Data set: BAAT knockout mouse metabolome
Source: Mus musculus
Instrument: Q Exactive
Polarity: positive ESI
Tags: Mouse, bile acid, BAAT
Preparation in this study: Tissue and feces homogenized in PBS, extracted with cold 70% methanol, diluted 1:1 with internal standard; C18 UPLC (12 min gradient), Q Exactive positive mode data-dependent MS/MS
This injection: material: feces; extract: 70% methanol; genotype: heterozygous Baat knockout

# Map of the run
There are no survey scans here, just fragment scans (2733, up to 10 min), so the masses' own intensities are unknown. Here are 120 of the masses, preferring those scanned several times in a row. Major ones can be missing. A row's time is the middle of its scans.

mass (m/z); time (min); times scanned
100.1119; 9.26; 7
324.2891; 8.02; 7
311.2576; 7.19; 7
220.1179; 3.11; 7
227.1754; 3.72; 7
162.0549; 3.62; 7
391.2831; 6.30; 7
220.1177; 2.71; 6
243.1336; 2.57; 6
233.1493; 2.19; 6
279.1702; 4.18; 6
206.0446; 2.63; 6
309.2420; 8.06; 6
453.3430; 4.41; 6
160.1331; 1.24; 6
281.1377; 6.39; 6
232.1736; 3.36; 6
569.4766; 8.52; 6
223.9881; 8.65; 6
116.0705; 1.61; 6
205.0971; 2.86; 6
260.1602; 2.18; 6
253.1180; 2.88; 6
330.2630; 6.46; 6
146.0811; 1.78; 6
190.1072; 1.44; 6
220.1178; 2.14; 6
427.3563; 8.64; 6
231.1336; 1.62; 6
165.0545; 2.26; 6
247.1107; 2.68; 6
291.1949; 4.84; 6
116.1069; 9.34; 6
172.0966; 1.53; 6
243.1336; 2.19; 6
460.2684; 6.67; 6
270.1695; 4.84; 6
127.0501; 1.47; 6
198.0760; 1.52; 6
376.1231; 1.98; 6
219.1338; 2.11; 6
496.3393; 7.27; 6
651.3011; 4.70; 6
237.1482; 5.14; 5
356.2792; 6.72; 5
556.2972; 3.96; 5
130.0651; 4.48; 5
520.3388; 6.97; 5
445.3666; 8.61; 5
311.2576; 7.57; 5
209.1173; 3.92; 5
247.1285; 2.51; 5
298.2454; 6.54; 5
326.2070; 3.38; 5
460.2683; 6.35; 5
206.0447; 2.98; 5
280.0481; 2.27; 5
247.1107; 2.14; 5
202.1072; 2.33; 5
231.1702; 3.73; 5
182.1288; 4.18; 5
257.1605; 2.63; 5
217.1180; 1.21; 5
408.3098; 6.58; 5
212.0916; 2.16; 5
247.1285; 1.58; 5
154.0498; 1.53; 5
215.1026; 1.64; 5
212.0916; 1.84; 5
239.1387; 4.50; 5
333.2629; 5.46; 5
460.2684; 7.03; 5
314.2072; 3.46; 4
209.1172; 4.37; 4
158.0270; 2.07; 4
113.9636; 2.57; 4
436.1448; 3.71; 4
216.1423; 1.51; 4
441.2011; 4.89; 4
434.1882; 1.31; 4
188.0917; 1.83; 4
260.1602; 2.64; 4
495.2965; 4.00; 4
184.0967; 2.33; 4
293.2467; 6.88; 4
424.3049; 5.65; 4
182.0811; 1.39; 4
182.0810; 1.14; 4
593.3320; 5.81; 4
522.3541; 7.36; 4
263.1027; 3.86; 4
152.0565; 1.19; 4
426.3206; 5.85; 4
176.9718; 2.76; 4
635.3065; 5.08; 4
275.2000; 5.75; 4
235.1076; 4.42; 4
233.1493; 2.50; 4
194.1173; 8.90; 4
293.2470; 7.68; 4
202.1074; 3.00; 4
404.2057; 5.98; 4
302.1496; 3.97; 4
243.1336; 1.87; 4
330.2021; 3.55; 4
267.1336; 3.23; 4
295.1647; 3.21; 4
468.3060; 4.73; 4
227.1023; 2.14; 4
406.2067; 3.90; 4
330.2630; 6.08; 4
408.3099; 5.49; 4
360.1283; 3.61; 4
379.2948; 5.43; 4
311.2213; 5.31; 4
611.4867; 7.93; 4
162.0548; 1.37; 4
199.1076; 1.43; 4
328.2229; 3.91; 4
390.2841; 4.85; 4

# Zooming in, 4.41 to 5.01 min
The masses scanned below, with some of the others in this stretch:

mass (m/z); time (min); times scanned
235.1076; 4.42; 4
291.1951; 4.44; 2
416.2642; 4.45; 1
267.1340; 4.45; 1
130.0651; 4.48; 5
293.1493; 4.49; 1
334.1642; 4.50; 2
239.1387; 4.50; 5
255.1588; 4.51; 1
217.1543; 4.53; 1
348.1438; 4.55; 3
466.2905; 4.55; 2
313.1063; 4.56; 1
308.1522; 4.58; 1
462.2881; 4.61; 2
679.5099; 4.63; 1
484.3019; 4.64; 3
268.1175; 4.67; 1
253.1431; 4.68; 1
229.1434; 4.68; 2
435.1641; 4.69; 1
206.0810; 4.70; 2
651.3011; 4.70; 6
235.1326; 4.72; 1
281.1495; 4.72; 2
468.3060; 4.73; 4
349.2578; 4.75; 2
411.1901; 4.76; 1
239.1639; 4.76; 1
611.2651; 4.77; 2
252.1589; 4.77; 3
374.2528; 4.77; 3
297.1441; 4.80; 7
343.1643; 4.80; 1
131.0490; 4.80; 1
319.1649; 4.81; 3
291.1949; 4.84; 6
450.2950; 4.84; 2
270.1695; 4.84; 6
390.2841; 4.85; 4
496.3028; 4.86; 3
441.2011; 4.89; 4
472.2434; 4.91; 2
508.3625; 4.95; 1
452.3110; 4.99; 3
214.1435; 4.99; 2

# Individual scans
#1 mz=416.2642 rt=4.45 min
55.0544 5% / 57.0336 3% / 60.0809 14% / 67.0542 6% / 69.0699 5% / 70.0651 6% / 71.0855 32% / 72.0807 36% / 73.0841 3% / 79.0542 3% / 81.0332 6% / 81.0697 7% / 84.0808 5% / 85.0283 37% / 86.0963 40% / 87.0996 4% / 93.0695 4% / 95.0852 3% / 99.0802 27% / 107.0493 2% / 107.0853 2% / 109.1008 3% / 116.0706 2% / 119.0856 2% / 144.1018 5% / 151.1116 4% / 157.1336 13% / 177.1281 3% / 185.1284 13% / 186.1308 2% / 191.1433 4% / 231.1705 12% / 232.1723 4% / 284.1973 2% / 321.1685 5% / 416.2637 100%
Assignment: A weak lead: CAR 14:2;O3, C21H37NO7, [M+H]+.
Peak formulas, by exact mass:
  55.0544 C4H7+
  57.0336 C3H5O+
  60.0809 C3H10N+
  67.0542 C5H7+
  69.0699 C5H9+
  70.0651 C4H8N+
  71.0855 C5H11+
  72.0807 C4H10N+
  79.0542 C6H7+
  81.0332 C5H5O+
  81.0697 C6H9+
  84.0808 C5H10N+
  85.0283 C4H5O2+
  86.0963 C5H12N+
  93.0695 C7H9+
  95.0852 C7H11+
  99.0802 C6H11O+
  107.0493 C7H7O+
  107.0853 C8H11+
  109.1008 C8H13+
  116.0706 C5H10NO2+
  119.0856 C9H11+
  144.1018 C7H14NO2+
  151.1116 C10H15O+
  177.1281 C12H17O+
  191.1433 C13H19O+
  321.1685 C18H25O5+
  416.2637 C21H38NO7+ (precursor)

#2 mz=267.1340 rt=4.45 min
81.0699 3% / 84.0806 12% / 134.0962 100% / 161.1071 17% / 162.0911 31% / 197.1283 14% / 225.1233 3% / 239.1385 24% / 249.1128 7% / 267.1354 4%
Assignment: Ion C13H19N2O4+, likely [M+H]+ of C13H18N2O4; structure open. Likely class: Carboxylic acids and derivatives.
Peak formulas, by exact mass:
  84.0806 C5H10N+
  134.0962 C9H12N+
  161.1071 C10H13N2+
  162.0911 C10H12NO+
  197.1283 C10H17N2O2+ (loss of C3H2O2)
  239.1385 C12H19N2O3+ (loss of CO)
  267.1354 C13H19N2O4+ (precursor)
Candidates for C13H18N2O4 [M+H]+, with the chance of each:
  CC(=O)NC(CCCCn1cccc1C=O)C(=O)O (in silico) (19%)
  other (81%)

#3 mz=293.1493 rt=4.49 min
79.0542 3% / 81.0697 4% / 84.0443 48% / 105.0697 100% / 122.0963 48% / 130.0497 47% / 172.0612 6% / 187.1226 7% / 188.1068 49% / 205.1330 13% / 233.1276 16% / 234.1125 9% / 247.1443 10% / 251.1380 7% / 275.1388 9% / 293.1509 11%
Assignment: [M+H]+ of C15H20N2O4; best candidate, uncertain: 2-acetamido-5-oxo-5-(2-phenylethylamino)pentanoic acid, CC(=O)NC(CCC(=O)NCCc1ccccc1)C(=O)O. Likely class: Carboxylic acids and derivatives.
Peak formulas, by exact mass:
  84.0443 C4H6NO+
  105.0697 C8H9+
  122.0963 C8H12N+
  130.0497 C5H8NO3+
  187.1226 C12H15N2+
  188.1068 C12H14NO+
  205.1330 C12H17N2O+ (loss of C3H4O3)
  233.1276 C13H17N2O2+ (loss of C2H4O2)
  234.1125 C13H16NO3+ (loss of C2H5NO)
  247.1443 C14H19N2O2+ (loss of CH2O2)
  251.1380 C13H19N2O3+ (loss of C2H2O)
  275.1388 C15H19N2O3+ (loss of H2O)
  293.1509 C15H21N2O4+ (precursor)
Candidates for C15H20N2O4 [M+H]+, with the chance of each:
  2-acetamido-5-oxo-5-(2-phenylethylamino)pentanoic acid, CC(=O)NC(CCC(=O)NCCc1ccccc1)C(=O)O (70%)
  other (30%)

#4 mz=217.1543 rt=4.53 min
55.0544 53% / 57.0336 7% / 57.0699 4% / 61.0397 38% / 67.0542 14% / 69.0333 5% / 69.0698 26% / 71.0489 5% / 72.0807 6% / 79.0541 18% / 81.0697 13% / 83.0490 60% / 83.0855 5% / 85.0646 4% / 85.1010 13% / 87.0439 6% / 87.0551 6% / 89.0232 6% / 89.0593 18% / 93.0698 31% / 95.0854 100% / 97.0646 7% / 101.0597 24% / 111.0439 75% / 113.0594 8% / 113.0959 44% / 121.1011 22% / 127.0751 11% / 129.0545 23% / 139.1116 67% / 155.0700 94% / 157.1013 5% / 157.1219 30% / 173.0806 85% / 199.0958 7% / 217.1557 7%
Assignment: Best ion formula, uncertain: C10H21N2O3+.
Peak formulas, by exact mass:
  55.0544 C4H7+
  57.0336 C3H5O+
  57.0699 C4H9+
  67.0542 C5H7+
  69.0333 C4H5O+
  69.0698 C5H9+
  71.0489 C4H7O+
  72.0807 C4H10N+
  79.0541 C6H7+
  81.0697 C6H9+
  83.0490 C5H7O+
  83.0855 C6H11+
  85.1010 C6H13+
  87.0439 C4H7O2+
  87.0551 C3H7N2O+
  89.0232 C3H5O3+
  89.0593 C4H9O2+
  93.0698 C7H9+
  95.0854 C7H11+
  97.0646 C6H9O+
  101.0597 C5H9O2+
  111.0439 C6H7O2+
  113.0594 C6H9O2+
  113.0959 C7H13O+
  121.1011 C9H13+
  127.0751 C7H11O2+ (loss of C3H10N2O)
  129.0545 C6H9O3+ (loss of C4H12N2)
  139.1116 C9H15O+ (loss of CH6N2O2)
  157.1219 C9H17O2+ (loss of CH4N2O)
  217.1557 C10H21N2O3+ (precursor)

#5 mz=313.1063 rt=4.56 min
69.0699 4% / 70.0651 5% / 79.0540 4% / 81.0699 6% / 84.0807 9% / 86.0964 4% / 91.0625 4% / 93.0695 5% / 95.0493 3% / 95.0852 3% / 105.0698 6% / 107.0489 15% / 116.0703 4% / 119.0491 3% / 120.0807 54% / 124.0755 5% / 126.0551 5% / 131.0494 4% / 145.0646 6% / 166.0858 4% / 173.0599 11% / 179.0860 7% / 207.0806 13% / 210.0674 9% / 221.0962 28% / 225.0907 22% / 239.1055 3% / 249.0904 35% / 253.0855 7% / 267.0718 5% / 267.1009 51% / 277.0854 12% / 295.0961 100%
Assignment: Mass differences fit H2O to 295.0961, 2 H2O to 277.0854, CH2O2 to 267.1009, CH2O2 + H2O to 249.0904. By mass alone: 124.0755 C7H10NO+, 120.0807 C8H10N+, 107.0489 C7H7O+, 105.0698 C8H9+, 84.0807 C5H10N+, 81.0699 C6H9+, 70.0651 C4H8N+. Possible markers: 120.0807 (phenylalanine immonium).

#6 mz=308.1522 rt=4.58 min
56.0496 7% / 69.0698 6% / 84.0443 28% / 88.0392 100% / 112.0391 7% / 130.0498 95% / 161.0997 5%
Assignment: Candidate ion formulas, none certain: C13H26NO5S+, score 0.85. Top candidate: [M+H]+ of C13H25NO5S. Under C13H26NO5S+: fragments: 161.0997 C8H17OS+, 130.0498 C5H8NO3+, 112.0391 C5H6NO2+, 88.0392 C3H6NO2+, 84.0443 C4H6NO+, 69.0698 C5H9+, 56.0496 C3H6N+.

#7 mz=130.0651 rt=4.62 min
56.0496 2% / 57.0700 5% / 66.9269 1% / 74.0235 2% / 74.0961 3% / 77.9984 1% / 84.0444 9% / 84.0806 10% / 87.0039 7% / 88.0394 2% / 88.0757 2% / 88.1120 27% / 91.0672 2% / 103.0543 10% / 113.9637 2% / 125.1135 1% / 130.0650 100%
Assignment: Ion formula C9H8N+; adduct and structure open. This scan alone may not settle the call.

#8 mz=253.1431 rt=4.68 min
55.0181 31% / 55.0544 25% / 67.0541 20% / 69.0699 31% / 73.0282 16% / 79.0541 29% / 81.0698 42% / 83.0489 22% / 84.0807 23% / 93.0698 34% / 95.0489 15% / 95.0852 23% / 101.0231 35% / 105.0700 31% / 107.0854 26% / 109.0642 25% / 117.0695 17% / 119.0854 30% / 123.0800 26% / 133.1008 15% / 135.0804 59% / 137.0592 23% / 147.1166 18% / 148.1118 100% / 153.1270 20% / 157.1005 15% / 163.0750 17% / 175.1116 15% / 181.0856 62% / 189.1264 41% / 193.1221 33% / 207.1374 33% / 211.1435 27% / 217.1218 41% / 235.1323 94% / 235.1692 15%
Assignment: Mass differences fit H2O to 235.1323, 2 H2O to 217.1218, C2H4O2 to 193.1221, CH2O2 + H2O to 189.1264. By mass alone: 153.1270 C10H17O+, 148.1118 C10H14N+, 147.1166 C11H15+, 135.0804 C9H11O+, 133.1008 C10H13+, 123.0800 C8H11O+, 119.0854 C9H11+, 117.0695 C9H9+, 109.0642 C7H9O+, 107.0854 C8H11+, 105.0700 C8H9+, 101.0231 C4H5O3+, 95.0852 C7H11+, 95.0489 C6H7O+, 93.0698 C7H9+, 84.0807 C5H10N+, 83.0489 C5H7O+, 81.0698 C6H9+, 79.0541 C6H7+, 73.0282 C3H5O2+, 69.0699 C5H9+, 67.0541 C5H7+, 55.0544 C4H7+, 55.0181 C3H3O+. Possible markers: 84.0807 (lysine or pipecolate immonium).

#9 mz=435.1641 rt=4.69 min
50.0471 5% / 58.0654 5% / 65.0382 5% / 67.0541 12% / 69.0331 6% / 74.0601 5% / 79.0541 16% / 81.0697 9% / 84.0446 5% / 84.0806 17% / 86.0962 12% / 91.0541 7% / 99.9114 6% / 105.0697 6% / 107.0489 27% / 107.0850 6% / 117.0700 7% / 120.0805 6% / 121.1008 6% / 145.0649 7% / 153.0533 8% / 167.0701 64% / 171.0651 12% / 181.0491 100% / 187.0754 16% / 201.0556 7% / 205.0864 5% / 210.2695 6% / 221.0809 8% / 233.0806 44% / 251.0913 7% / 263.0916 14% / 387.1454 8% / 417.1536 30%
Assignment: Mass differences fit H2O to 417.1536. By mass alone: 171.0651 C8H11O4+, 121.1008 C9H13+, 120.0805 C8H10N+, 117.0700 C9H9+, 107.0850 C8H11+, 107.0489 C7H7O+, 105.0697 C8H9+, 91.0541 C7H7+, 86.0962 C5H12N+, 84.0806 C5H10N+, 84.0446 C4H6NO+, 81.0697 C6H9+, 79.0541 C6H7+, 69.0331 C4H5O+, 67.0541 C5H7+, 58.0654 C3H8N+. Possible markers: 84.0806 (lysine or pipecolate immonium).

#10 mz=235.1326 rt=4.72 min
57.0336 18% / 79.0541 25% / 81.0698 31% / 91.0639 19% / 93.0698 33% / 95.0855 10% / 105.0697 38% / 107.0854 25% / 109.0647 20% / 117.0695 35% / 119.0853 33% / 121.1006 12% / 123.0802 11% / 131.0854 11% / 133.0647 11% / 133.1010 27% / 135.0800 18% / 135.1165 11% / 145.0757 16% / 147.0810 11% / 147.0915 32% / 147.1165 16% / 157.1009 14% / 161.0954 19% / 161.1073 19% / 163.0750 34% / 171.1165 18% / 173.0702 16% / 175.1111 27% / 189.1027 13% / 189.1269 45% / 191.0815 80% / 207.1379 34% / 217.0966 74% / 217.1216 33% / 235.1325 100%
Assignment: Mass differences fit H2O to 217.1216, CO to 207.1379, CH2O2 to 189.1269, C2H4O2 to 175.1111. By mass alone: 171.1165 C13H15+, 161.1073 C10H13N2+, 161.0954 C11H13O+, 157.1009 C12H13+, 147.1165 C11H15+, 135.1165 C10H15+, 135.0800 C9H11O+, 133.1010 C10H13+, 131.0854 C10H11+, 123.0802 C8H11O+, 121.1006 C9H13+, 119.0853 C9H11+, 117.0695 C9H9+, 109.0647 C7H9O+, 107.0854 C8H11+, 105.0697 C8H9+, 95.0855 C7H11+, 93.0698 C7H9+, 81.0698 C6H9+, 79.0541 C6H7+, 57.0336 C3H5O+.

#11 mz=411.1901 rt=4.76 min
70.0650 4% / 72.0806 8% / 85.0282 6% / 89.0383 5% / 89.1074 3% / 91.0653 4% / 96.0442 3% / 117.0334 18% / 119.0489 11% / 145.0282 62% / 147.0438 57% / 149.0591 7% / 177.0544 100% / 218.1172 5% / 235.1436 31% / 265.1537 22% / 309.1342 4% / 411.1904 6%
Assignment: [M+H]+ of C23H26N2O5, probably COc1cc(C=CC(=O)NCCCCNC(=O)C=Cc2ccc(O)cc2)ccc1O. Likely class: Cinnamic acids and derivatives.
Peak formulas, by exact mass:
  70.0650 C4H8N+
  72.0806 C4H10N+
  85.0282 C4H5O2+
  89.0383 C7H5+
  117.0334 C8H5O+
  119.0489 C8H7O+
  145.0282 C9H5O2+
  147.0438 C9H7O2+ coumaroyl acylium
  149.0591 C9H9O2+
  177.0544 C10H9O3+ feruloyl acylium
  218.1172 C13H16NO2+
  235.1436 C13H19N2O2+
  265.1537 C14H21N2O3+
  411.1904 C23H27N2O5+ (precursor)
Candidates for C23H26N2O5 [M+H]+, with the chance of each:
  COc1cc(C=CC(=O)NCCCCNC(=O)C=Cc2ccc(O)cc2)ccc1O (73%)
  Coumaroyl feruloylputrescine, COc1cc(C=CC(=O)N(CCCCN)C(=O)C=Cc2ccc(O)cc2)ccc1O (4%)
  other (23%)

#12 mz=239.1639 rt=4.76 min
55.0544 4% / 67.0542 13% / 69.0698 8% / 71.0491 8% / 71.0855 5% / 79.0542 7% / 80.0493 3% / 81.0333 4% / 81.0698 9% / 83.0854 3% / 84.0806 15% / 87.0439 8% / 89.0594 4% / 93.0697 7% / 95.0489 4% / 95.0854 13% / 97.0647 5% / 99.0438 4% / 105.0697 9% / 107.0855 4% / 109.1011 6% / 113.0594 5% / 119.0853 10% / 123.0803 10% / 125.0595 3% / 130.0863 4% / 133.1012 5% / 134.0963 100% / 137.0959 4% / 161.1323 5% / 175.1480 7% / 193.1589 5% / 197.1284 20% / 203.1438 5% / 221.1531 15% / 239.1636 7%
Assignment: Mass differences fit H2O to 221.1531. By mass alone: 161.1323 C12H17+, 123.0803 C8H11O+, 119.0853 C9H11+, 109.1011 C8H13+, 105.0697 C8H9+, 95.0854 C7H11+, 93.0697 C7H9+, 87.0439 C4H7O2+, 81.0698 C6H9+, 79.0542 C6H7+, 71.0855 C5H11+, 71.0491 C4H7O+, 69.0698 C5H9+, 67.0542 C5H7+.

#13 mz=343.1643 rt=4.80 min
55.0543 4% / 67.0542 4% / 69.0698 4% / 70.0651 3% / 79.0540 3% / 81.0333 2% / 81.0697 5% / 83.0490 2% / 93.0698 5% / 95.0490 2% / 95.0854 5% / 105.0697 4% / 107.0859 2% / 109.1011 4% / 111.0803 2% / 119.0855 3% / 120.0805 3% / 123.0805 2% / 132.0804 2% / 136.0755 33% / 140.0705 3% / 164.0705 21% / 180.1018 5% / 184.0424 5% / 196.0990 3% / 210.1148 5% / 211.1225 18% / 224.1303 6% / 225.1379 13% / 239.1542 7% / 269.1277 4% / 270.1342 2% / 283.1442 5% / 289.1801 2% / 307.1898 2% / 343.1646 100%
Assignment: Best ion formula, uncertain: C19H23N2O4+. May be an in-source fragment.
Peak formulas, by exact mass:
  55.0543 C4H7+
  67.0542 C5H7+
  69.0698 C5H9+
  70.0651 C4H8N+
  79.0540 C6H7+
  81.0333 C5H5O+
  81.0697 C6H9+
  83.0490 C5H7O+
  93.0698 C7H9+
  95.0490 C6H7O+
  95.0854 C7H11+
  105.0697 C8H9+
  107.0859 C8H11+
  109.1011 C8H13+
  111.0803 C7H11O+
  119.0855 C9H11+
  120.0805 C8H10N+
  123.0805 C8H11O+
  132.0804 C9H10N+
  136.0755 C8H10NO+
  140.0705 C7H10NO2+
  164.0705 C9H10NO2+
  180.1018 C10H14NO2+
  210.1148 C14H14N2+•
  211.1225 C14H15N2+
  224.1303 C15H16N2+•
  225.1379 C15H17N2+
  239.1542 C16H19N2+
  269.1277 C16H17N2O2+ (loss of C3H6O2)
  283.1442 C17H19N2O2+ (loss of C2H4O2)
  343.1646 C19H23N2O4+ (precursor)

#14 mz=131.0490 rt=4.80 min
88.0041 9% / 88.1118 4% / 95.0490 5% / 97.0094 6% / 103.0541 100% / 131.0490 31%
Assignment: [M+H-H2O]+ of C9H8O2; best candidate, uncertain: Cinnamic acid, O=C(O)C=Cc1ccccc1. This scan alone may not settle the call.
Peak formulas, by exact mass:
  103.0541 C8H7+ (loss of CO)
  131.0490 C9H7O+ (precursor)
Candidates for C9H8O2 [M+H-H2O]+, with the chance of each:
  Cinnamic acid, O=C(O)C=Cc1ccccc1 (70%)
  other (30%)

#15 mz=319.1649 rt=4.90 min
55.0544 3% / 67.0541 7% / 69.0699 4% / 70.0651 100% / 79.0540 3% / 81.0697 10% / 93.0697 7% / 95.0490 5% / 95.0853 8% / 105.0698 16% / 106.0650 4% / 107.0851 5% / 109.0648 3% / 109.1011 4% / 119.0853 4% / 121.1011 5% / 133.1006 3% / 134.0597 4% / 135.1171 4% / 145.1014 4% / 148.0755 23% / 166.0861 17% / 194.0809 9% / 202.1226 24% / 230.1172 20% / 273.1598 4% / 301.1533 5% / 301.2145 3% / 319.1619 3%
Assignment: Ion C17H23N2O4+, likely [M+H]+ of C17H22N2O4; structure open. Likely class: Carboxylic acids and derivatives.
Peak formulas, by exact mass:
  67.0541 C5H7+
  70.0651 C4H8N+
  81.0697 C6H9+
  93.0697 C7H9+
  95.0490 C6H7O+
  95.0853 C7H11+
  105.0698 C8H9+
  107.0851 C8H11+
  109.1011 C8H13+
  121.1011 C9H13+
  135.1171 C10H15+
  148.0755 C9H10NO+
  166.0861 C9H12NO2+
  194.0809 C10H12NO3+
  202.1226 C13H16NO+
  230.1172 C14H16NO2+ (loss of C3H7NO2)
  301.1533 C17H21N2O3+ (loss of H2O)
  319.1619 C17H23N2O4+ (precursor)
Candidates for C17H22N2O4 [M+H]+, with the chance of each:
  CC(NC(=O)CCc1ccccc1)C(=O)N1CCCC1C(=O)O (30%)
  CC(NC(=O)C1CCCN1C(=O)CCc1ccccc1)C(=O)O (in silico) (16%)
  other (54%)

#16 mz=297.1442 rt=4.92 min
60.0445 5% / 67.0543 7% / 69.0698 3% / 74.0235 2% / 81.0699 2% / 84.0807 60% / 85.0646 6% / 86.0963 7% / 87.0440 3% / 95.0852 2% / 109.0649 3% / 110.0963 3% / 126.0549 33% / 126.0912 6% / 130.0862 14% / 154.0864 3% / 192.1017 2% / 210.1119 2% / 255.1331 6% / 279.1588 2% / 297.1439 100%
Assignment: Ion C14H21N2O5+, likely [M+H]+ of C14H20N2O5; structure open. Likely class: Carboxylic acids and derivatives.
Peak formulas, by exact mass:
  60.0445 C2H6NO+
  67.0543 C5H7+
  69.0698 C5H9+
  84.0807 C5H10N+
  85.0646 C5H9O+
  86.0963 C5H12N+
  87.0440 C4H7O2+
  109.0649 C7H9O+
  110.0963 C7H12N+
  126.0549 C6H8NO2+
  126.0912 C7H12NO+
  130.0862 C6H12NO2+
  154.0864 C8H12NO2+
  255.1331 C12H19N2O4+ (loss of C2H2O)
  297.1439 C14H21N2O5+ (precursor)
Candidates for C14H20N2O5 [M+H]+, with the chance of each:
  CC(=O)NC(CCCCn1cc(O)c(=O)cc1C)C(=O)O (in silico) (10%)
  CC(=O)NC(CCCCn1ccc(=O)c(O)c1C)C(=O)O (in silico) (7%)
  other (83%)

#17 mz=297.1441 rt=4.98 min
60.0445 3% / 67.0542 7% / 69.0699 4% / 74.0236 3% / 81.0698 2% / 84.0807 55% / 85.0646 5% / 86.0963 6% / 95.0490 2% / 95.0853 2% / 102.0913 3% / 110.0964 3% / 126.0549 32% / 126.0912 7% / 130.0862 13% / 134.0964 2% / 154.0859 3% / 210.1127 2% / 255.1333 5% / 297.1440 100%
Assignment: Ion C14H21N2O5+, likely [M+H]+ of C14H20N2O5; structure open. Likely class: Carboxylic acids and derivatives.
Peak formulas, by exact mass:
  60.0445 C2H6NO+
  67.0542 C5H7+
  69.0699 C5H9+
  74.0236 C2H4NO2+
  84.0807 C5H10N+
  85.0646 C5H9O+
  86.0963 C5H12N+
  102.0913 C5H12NO+
  110.0964 C7H12N+
  126.0549 C6H8NO2+
  126.0912 C7H12NO+
  130.0862 C6H12NO2+
  134.0964 C9H12N+
  154.0859 C8H12NO2+
  210.1127 C11H16NO3+ (loss of C3H5NO2)
  255.1333 C12H19N2O4+ (loss of C2H2O)
  297.1440 C14H21N2O5+ (precursor)
Candidates for C14H20N2O5 [M+H]+, with the chance of each:
  CC(=O)NC(CCCCn1cc(O)c(=O)cc1C)C(=O)O (in silico) (10%)
  CC(=O)NC(CCCCn1ccc(=O)c(O)c1C)C(=O)O (in silico) (7%)
  other (83%)

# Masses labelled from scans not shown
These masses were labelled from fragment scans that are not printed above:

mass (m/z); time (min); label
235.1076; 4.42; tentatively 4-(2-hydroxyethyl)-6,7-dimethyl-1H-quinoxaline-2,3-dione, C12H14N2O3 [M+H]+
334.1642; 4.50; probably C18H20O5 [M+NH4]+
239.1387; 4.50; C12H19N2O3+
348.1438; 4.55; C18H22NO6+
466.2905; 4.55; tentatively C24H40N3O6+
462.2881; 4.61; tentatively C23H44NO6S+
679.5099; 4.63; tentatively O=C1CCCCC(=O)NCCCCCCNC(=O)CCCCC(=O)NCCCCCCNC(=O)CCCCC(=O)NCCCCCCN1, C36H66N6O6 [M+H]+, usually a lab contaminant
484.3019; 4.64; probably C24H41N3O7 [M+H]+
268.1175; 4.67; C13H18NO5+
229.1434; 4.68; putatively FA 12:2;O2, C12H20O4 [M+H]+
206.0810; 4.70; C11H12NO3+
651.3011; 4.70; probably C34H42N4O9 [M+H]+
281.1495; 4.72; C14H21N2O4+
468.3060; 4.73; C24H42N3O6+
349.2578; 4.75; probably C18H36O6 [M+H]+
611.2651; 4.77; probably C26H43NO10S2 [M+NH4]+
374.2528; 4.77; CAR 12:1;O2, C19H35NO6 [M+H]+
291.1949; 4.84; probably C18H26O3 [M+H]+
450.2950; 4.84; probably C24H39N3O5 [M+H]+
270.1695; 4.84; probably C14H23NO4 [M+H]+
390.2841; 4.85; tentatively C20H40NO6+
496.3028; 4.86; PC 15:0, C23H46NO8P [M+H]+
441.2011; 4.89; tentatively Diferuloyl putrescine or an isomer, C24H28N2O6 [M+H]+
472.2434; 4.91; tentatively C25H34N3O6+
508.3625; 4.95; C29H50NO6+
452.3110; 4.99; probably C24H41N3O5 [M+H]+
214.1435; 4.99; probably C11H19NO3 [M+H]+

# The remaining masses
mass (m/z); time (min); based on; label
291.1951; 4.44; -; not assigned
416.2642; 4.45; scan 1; tentatively CAR 14:2;O3, C21H37NO7 [M+H]+
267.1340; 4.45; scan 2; probably C13H18N2O4 [M+H]+
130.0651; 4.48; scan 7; probably C9H8N+
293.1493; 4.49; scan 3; tentatively 2-acetamido-5-oxo-5-(2-phenylethylamino)pentanoic acid, C15H20N2O4 [M+H]+
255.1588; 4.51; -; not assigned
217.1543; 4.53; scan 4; tentatively C10H21N2O3+
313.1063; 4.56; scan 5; not assigned
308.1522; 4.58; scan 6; not assigned
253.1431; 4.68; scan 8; not assigned
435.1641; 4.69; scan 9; not assigned
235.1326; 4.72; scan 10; not assigned
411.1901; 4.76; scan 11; likely COc1cc(C=CC(=O)NCCCCNC(=O)C=Cc2ccc(O)cc2)ccc1O, C23H26N2O5 [M+H]+
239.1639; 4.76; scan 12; not assigned
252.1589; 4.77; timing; probably [M+H-H2O]+ of the molecule that gives 270.1695 (C14H23NO4)
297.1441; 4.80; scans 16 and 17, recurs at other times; probably C14H20N2O5 [M+H]+ (perhaps background, or a peak's tail)
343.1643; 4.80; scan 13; tentatively C19H23N2O4+
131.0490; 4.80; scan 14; tentatively Cinnamic acid, C9H8O2 [M+H-H2O]+
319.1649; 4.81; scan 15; probably C17H22N2O4 [M+H]+

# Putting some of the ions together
- At 4.84 min, 2 masses probably come from one molecule, C14H23NO4: 270.1695 [M+H]+ and 252.1589 [M+H-H2O]+.